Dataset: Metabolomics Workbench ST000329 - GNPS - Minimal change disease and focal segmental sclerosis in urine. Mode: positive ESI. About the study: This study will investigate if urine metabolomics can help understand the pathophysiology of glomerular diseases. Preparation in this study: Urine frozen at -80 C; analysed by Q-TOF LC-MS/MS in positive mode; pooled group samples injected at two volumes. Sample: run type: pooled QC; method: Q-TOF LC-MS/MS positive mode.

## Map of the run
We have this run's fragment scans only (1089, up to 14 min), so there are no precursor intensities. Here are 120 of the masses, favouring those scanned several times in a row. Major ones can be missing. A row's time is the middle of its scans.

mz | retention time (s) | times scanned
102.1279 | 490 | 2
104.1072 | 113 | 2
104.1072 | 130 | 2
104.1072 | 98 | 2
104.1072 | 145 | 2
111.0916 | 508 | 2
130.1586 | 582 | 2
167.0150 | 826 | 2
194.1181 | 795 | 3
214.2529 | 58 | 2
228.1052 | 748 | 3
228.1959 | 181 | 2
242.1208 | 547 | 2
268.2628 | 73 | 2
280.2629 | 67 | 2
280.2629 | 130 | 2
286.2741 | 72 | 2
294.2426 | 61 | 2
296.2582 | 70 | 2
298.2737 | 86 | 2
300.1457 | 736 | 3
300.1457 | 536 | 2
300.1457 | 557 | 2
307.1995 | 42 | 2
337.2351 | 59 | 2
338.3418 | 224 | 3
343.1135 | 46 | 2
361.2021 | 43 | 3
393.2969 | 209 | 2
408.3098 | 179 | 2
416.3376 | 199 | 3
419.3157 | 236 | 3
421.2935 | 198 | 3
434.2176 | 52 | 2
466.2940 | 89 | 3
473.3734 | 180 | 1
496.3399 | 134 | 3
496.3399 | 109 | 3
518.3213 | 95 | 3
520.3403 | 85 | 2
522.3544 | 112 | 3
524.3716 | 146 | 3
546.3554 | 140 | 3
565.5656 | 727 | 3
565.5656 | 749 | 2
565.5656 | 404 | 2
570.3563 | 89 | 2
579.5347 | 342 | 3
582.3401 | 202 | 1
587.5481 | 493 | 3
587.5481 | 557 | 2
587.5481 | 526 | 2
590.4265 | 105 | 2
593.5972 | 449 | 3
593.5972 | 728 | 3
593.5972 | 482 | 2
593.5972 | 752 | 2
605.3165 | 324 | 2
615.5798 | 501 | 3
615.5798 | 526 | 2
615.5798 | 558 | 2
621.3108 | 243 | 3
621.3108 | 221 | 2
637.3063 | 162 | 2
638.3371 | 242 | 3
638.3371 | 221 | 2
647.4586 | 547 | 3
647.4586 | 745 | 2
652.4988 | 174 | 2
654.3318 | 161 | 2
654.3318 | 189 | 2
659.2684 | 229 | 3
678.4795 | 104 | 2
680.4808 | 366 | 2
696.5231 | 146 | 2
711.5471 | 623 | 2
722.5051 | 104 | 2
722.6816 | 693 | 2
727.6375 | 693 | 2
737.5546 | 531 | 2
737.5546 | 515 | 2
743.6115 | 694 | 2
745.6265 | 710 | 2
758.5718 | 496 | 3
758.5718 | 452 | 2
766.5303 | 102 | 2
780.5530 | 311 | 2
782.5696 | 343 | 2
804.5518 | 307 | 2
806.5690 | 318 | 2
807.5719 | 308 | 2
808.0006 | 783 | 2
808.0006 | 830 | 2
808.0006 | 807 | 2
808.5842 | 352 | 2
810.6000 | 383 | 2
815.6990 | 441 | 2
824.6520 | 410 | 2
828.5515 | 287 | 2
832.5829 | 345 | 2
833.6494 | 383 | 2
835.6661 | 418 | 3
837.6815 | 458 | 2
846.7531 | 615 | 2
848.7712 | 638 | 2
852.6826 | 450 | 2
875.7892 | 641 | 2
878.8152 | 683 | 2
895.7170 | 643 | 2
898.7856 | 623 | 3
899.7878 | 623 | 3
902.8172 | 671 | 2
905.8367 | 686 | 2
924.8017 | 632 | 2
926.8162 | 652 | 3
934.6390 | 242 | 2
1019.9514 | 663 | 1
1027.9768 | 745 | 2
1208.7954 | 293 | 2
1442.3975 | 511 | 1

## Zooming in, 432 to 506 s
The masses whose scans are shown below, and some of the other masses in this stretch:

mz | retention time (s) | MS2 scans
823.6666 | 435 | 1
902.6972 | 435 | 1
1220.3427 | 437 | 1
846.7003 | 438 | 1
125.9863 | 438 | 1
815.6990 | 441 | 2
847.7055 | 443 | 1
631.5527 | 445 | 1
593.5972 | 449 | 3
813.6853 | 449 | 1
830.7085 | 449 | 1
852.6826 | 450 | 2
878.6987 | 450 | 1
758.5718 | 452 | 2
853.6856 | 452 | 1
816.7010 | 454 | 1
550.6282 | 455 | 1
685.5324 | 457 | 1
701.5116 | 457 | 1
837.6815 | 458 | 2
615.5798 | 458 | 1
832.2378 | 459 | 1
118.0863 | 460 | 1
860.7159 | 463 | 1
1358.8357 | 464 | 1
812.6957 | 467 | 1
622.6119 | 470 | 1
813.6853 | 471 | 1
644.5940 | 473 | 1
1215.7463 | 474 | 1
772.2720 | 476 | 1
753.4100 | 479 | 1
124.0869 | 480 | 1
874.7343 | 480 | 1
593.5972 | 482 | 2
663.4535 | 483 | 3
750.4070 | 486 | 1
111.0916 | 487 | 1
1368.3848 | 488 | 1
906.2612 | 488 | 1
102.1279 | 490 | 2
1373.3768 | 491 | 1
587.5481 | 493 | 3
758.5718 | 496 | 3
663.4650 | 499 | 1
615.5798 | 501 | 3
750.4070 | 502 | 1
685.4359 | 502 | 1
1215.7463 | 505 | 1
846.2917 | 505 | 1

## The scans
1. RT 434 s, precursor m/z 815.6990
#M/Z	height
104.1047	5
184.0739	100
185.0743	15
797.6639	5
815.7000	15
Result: Fragments are those of a sphingomyelin. Mass fits SM 42:1;O2, C47H95N2O6P, as [M+H]+.

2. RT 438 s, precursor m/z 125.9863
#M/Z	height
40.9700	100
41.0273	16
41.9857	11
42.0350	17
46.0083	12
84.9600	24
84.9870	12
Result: Reads as inorganic or metal-containing ion.

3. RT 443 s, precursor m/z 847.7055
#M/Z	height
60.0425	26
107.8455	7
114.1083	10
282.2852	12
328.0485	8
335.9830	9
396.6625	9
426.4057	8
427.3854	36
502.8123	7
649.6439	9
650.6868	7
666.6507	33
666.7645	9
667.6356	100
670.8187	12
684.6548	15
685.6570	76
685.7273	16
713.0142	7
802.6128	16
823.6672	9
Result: A weak lead: HexCer 42:0;O4, C48H95NO10, [M+H]+. What was isolated is the M+1 isotope of that ion.

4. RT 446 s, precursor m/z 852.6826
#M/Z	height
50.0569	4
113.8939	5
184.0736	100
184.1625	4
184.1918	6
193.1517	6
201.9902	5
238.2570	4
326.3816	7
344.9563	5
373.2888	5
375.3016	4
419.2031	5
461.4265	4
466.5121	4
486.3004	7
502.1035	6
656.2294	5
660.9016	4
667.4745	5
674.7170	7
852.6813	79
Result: Lipid: PC O-42:4 (C50H94NO7P, [M+H]+).
Fragment ions: 852.6813 C50H95NO7P+ precursor; 674.7170 C46H92NO+; 373.2888 C28H37+

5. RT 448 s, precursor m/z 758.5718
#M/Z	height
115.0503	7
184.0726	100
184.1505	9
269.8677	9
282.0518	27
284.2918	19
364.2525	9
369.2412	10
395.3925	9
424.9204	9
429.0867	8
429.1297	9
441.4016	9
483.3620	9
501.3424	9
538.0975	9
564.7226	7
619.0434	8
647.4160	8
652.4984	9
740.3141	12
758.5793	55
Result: Fragments are those of a phosphatidylcholine. Mass fits PC 34:2, C42H80NO8P, as [M+H]+.
Fragment ions: 369.2412 C24H33O3+; 282.0518 C12H13NO5P+; 184.0726 C5H15NO4P+

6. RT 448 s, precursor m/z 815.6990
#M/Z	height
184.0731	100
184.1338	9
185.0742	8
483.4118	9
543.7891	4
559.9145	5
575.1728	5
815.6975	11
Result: sphingomyelin; SM 42:1;O2; C47H95N2O6P; [M+H]+.
Fragment ions: 815.6975 C47H96N2O6P+ precursor; 184.0731 C5H15NO4P+

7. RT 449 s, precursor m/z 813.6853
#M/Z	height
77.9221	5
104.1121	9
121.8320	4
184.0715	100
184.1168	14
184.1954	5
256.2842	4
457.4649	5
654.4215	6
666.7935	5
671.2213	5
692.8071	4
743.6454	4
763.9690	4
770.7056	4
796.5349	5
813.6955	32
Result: SM 42:2;O2, C47H93N2O6P, [M+H]+; sphingomyelin by its class-specific fragments.

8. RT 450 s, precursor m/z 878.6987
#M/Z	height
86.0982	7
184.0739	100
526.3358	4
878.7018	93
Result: Level 3: PC O-44:5 | C52H96NO7P | [M+H]+.

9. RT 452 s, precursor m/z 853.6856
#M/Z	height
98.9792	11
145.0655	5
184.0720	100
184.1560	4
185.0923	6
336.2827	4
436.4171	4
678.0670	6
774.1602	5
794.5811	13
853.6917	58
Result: A weak lead: PC O-42:4, C50H94NO7P, [M+H]+. What was isolated is the M+1 isotope of that ion.

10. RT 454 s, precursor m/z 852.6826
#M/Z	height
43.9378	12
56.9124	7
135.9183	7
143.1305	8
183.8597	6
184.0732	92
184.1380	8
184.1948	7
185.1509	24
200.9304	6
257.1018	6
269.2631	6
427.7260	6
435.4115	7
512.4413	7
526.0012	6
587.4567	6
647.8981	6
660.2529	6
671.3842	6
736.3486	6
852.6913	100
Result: Lipid: PC O-42:4 (C50H94NO7P, [M+H]+).
Fragment ions: 184.0732 C5H15NO4P+

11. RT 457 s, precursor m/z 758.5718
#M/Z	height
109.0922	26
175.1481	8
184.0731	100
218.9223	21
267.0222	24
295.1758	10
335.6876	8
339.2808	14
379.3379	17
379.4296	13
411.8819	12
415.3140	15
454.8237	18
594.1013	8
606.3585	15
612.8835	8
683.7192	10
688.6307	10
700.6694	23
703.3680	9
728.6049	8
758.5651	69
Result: Level 3: PC 34:2 | C42H80NO8P | [M+H]+.
Fragment ions: 758.5651 C42H81NO8P+ precursor; 379.4296 C27H55+; 184.0731 C5H15NO4P+; 175.1481 C13H19+

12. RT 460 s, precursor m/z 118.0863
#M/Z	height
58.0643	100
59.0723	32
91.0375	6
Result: The ion is C5H12NO2+.
Fragment ions: 58.0643 C3H8N+ (C2H4O2 lost)

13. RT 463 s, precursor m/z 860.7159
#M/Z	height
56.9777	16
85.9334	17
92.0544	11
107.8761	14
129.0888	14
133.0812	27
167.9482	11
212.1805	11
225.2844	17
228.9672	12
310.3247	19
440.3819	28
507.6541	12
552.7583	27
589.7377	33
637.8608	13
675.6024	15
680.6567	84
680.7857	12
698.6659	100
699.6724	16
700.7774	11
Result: Ion formula probably C49H98NO10+. Some main peaks are unassigned, so the spectrum may be mixed.

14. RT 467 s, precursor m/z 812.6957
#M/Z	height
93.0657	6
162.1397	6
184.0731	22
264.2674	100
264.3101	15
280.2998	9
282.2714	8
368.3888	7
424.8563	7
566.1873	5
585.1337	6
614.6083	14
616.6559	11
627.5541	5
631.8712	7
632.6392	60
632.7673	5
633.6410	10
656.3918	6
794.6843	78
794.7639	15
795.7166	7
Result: hexosylceramide; HexCer 18:1;O2/24:0; C48H93NO8; [M+H]+.
Fragment ions: 794.6843 C48H92NO7+ (H2O lost); 627.5541 C38H75O6+; 614.6083 C38H80NO4+; 368.3888 C24H50NO+; 280.2998 C19H38N+; 264.2674 C18H34N+

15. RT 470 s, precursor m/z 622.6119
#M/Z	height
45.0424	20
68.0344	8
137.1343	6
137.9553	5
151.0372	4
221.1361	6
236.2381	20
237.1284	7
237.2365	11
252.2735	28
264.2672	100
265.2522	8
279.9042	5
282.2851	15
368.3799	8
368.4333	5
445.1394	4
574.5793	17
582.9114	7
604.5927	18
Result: Likely the lipid Cer 40:1;O2 (C40H79NO3, [M+H]+).

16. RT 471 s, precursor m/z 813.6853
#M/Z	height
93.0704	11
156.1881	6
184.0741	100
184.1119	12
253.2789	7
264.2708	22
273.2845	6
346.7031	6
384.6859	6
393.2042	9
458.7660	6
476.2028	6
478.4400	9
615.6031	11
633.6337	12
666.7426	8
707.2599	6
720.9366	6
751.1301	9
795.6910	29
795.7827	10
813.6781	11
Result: Likely the lipid SM 42:2;O2 (C47H93N2O6P, [M+H]+).
Fragment ions: 813.6781 C47H94N2O6P+ precursor; 633.6337 C46H81+; 184.1119 C13H14N+; 93.0704 C7H9+

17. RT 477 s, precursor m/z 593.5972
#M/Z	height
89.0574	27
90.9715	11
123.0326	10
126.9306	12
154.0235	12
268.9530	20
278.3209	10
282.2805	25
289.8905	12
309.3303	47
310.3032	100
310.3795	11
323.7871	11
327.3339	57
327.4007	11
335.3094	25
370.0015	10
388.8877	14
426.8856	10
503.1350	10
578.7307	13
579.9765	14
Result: Ion C38H77N2O2+, likely [M+H]+ of C38H76N2O2; structure open. Some main peaks are unassigned, so the spectrum may be mixed.

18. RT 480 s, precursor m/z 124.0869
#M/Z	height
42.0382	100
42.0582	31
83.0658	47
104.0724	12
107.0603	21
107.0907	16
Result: Ion C6H10N3+, likely [M+H]+ of C6H9N3; structure open. Some main peaks are unassigned, so the spectrum may be mixed.

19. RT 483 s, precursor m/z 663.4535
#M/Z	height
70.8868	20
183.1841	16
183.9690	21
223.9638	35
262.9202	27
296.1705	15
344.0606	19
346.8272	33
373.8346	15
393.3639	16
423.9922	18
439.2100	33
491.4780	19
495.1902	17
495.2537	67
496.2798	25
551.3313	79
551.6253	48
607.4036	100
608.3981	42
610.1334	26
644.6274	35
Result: Ion formula probably C42H64O4P+. Some main peaks are unassigned, so the spectrum may be mixed.

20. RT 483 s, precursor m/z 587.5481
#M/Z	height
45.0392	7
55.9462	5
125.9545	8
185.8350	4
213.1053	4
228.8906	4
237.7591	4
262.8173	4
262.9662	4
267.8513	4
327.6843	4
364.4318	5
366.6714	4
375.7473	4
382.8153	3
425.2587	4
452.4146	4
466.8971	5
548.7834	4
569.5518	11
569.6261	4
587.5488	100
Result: Reads as inorganic or metal-containing ion.

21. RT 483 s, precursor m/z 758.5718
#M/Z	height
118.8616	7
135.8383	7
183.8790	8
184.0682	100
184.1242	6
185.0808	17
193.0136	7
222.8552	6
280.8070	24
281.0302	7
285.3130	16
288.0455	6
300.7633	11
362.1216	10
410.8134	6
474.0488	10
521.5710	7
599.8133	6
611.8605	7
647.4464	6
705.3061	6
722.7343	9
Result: Ion formula probably C42H81NO8P+. Some main peaks are unassigned, so the spectrum may be mixed.

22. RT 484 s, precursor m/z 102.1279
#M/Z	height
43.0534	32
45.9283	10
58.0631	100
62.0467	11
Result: The ion is C6H16N+. Some main peaks are unassigned, so the spectrum may be mixed.

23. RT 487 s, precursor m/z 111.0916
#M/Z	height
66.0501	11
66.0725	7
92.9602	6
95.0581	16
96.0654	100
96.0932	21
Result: Ion formula probably C6H11N2+. Some main peaks are unassigned, so the spectrum may be mixed.

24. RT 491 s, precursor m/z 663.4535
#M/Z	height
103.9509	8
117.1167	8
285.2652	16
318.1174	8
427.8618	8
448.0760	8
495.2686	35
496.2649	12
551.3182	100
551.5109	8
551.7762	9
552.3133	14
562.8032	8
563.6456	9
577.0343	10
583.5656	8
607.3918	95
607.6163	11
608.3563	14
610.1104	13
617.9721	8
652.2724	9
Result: The ion is C42H64O4P+. Some main peaks are unassigned, so the spectrum may be mixed.

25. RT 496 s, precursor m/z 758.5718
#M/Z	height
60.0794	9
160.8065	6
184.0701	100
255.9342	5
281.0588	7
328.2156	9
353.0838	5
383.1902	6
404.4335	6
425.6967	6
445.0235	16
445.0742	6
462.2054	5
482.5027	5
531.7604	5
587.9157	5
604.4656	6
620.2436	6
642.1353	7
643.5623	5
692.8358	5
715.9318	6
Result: Ion formula probably C42H81NO8P+.

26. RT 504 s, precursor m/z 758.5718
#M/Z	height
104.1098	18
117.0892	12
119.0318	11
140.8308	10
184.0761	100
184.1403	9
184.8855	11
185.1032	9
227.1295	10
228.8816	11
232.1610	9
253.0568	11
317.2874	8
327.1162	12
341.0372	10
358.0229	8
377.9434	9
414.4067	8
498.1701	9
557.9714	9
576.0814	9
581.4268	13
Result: Ion formula probably C42H81NO8P+.

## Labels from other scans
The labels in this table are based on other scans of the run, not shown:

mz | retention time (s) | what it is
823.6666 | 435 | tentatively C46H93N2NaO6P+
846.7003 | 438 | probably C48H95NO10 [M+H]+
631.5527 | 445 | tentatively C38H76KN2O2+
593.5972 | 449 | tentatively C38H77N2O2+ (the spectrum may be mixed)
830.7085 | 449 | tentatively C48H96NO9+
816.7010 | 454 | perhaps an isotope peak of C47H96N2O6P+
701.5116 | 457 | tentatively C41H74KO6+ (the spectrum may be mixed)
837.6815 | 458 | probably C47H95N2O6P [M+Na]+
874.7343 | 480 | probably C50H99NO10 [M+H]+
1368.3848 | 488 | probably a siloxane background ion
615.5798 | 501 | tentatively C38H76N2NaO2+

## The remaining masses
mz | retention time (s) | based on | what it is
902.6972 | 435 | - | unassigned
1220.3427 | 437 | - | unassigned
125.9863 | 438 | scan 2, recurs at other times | probably an inorganic or metal-containing ion (perhaps background, or a peak's tail)
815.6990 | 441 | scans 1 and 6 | SM 42:1;O2, C47H95N2O6P [M+H]+
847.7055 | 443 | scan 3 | perhaps an isotope peak of C48H96NO10+
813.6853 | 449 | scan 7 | SM 42:2;O2, C47H93N2O6P [M+H]+
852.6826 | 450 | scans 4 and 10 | PC O-42:4, C50H94NO7P [M+H]+
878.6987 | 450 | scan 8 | PC O-44:5, C52H96NO7P [M+H]+
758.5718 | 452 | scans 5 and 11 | PC 34:2, C42H80NO8P [M+H]+
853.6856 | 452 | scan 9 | perhaps an isotope peak of C50H95NO7P+
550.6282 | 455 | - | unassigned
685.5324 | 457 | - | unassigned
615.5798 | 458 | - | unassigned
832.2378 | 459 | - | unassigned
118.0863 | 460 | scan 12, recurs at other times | C5H12NO2+ (perhaps background, or a peak's tail)
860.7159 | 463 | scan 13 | tentatively C49H98NO10+ (the spectrum may be mixed)
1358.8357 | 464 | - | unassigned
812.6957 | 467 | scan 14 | HexCer 18:1;O2/24:0, C48H93NO8 [M+H]+
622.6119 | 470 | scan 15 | likely Cer 40:1;O2, C40H79NO3 [M+H]+
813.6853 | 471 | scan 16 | likely SM 42:2;O2, C47H93N2O6P [M+H]+
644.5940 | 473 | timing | probably [M+Na]+ of the molecule that gives 622.6119 (likely Cer 40:1;O2)
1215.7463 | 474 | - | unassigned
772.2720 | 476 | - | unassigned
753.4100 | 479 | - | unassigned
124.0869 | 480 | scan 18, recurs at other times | probably C6H9N3 [M+H]+ (the spectrum may be mixed) (perhaps background, or a peak's tail)
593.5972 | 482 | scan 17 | probably C38H76N2O2 [M+H]+ (the spectrum may be mixed)
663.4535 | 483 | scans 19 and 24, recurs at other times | tentatively C42H64O4P+ (the spectrum may be mixed) (perhaps background, or a peak's tail)
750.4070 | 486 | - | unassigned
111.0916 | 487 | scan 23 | tentatively C6H11N2+ (the spectrum may be mixed)
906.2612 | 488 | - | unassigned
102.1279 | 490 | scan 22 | probably C6H16N+ (the spectrum may be mixed)
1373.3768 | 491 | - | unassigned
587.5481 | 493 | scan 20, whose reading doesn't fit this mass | unassigned
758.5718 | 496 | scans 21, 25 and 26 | tentatively C42H81NO8P+ (the spectrum may be mixed)
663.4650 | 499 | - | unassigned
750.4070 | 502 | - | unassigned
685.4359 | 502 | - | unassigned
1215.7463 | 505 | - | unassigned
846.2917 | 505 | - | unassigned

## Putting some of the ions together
- At 470 s, 2 masses probably come from one molecule, likely Cer 40:1;O2 (C40H79NO3): 622.6119 [M+H]+ and 644.5940 [M+Na]+.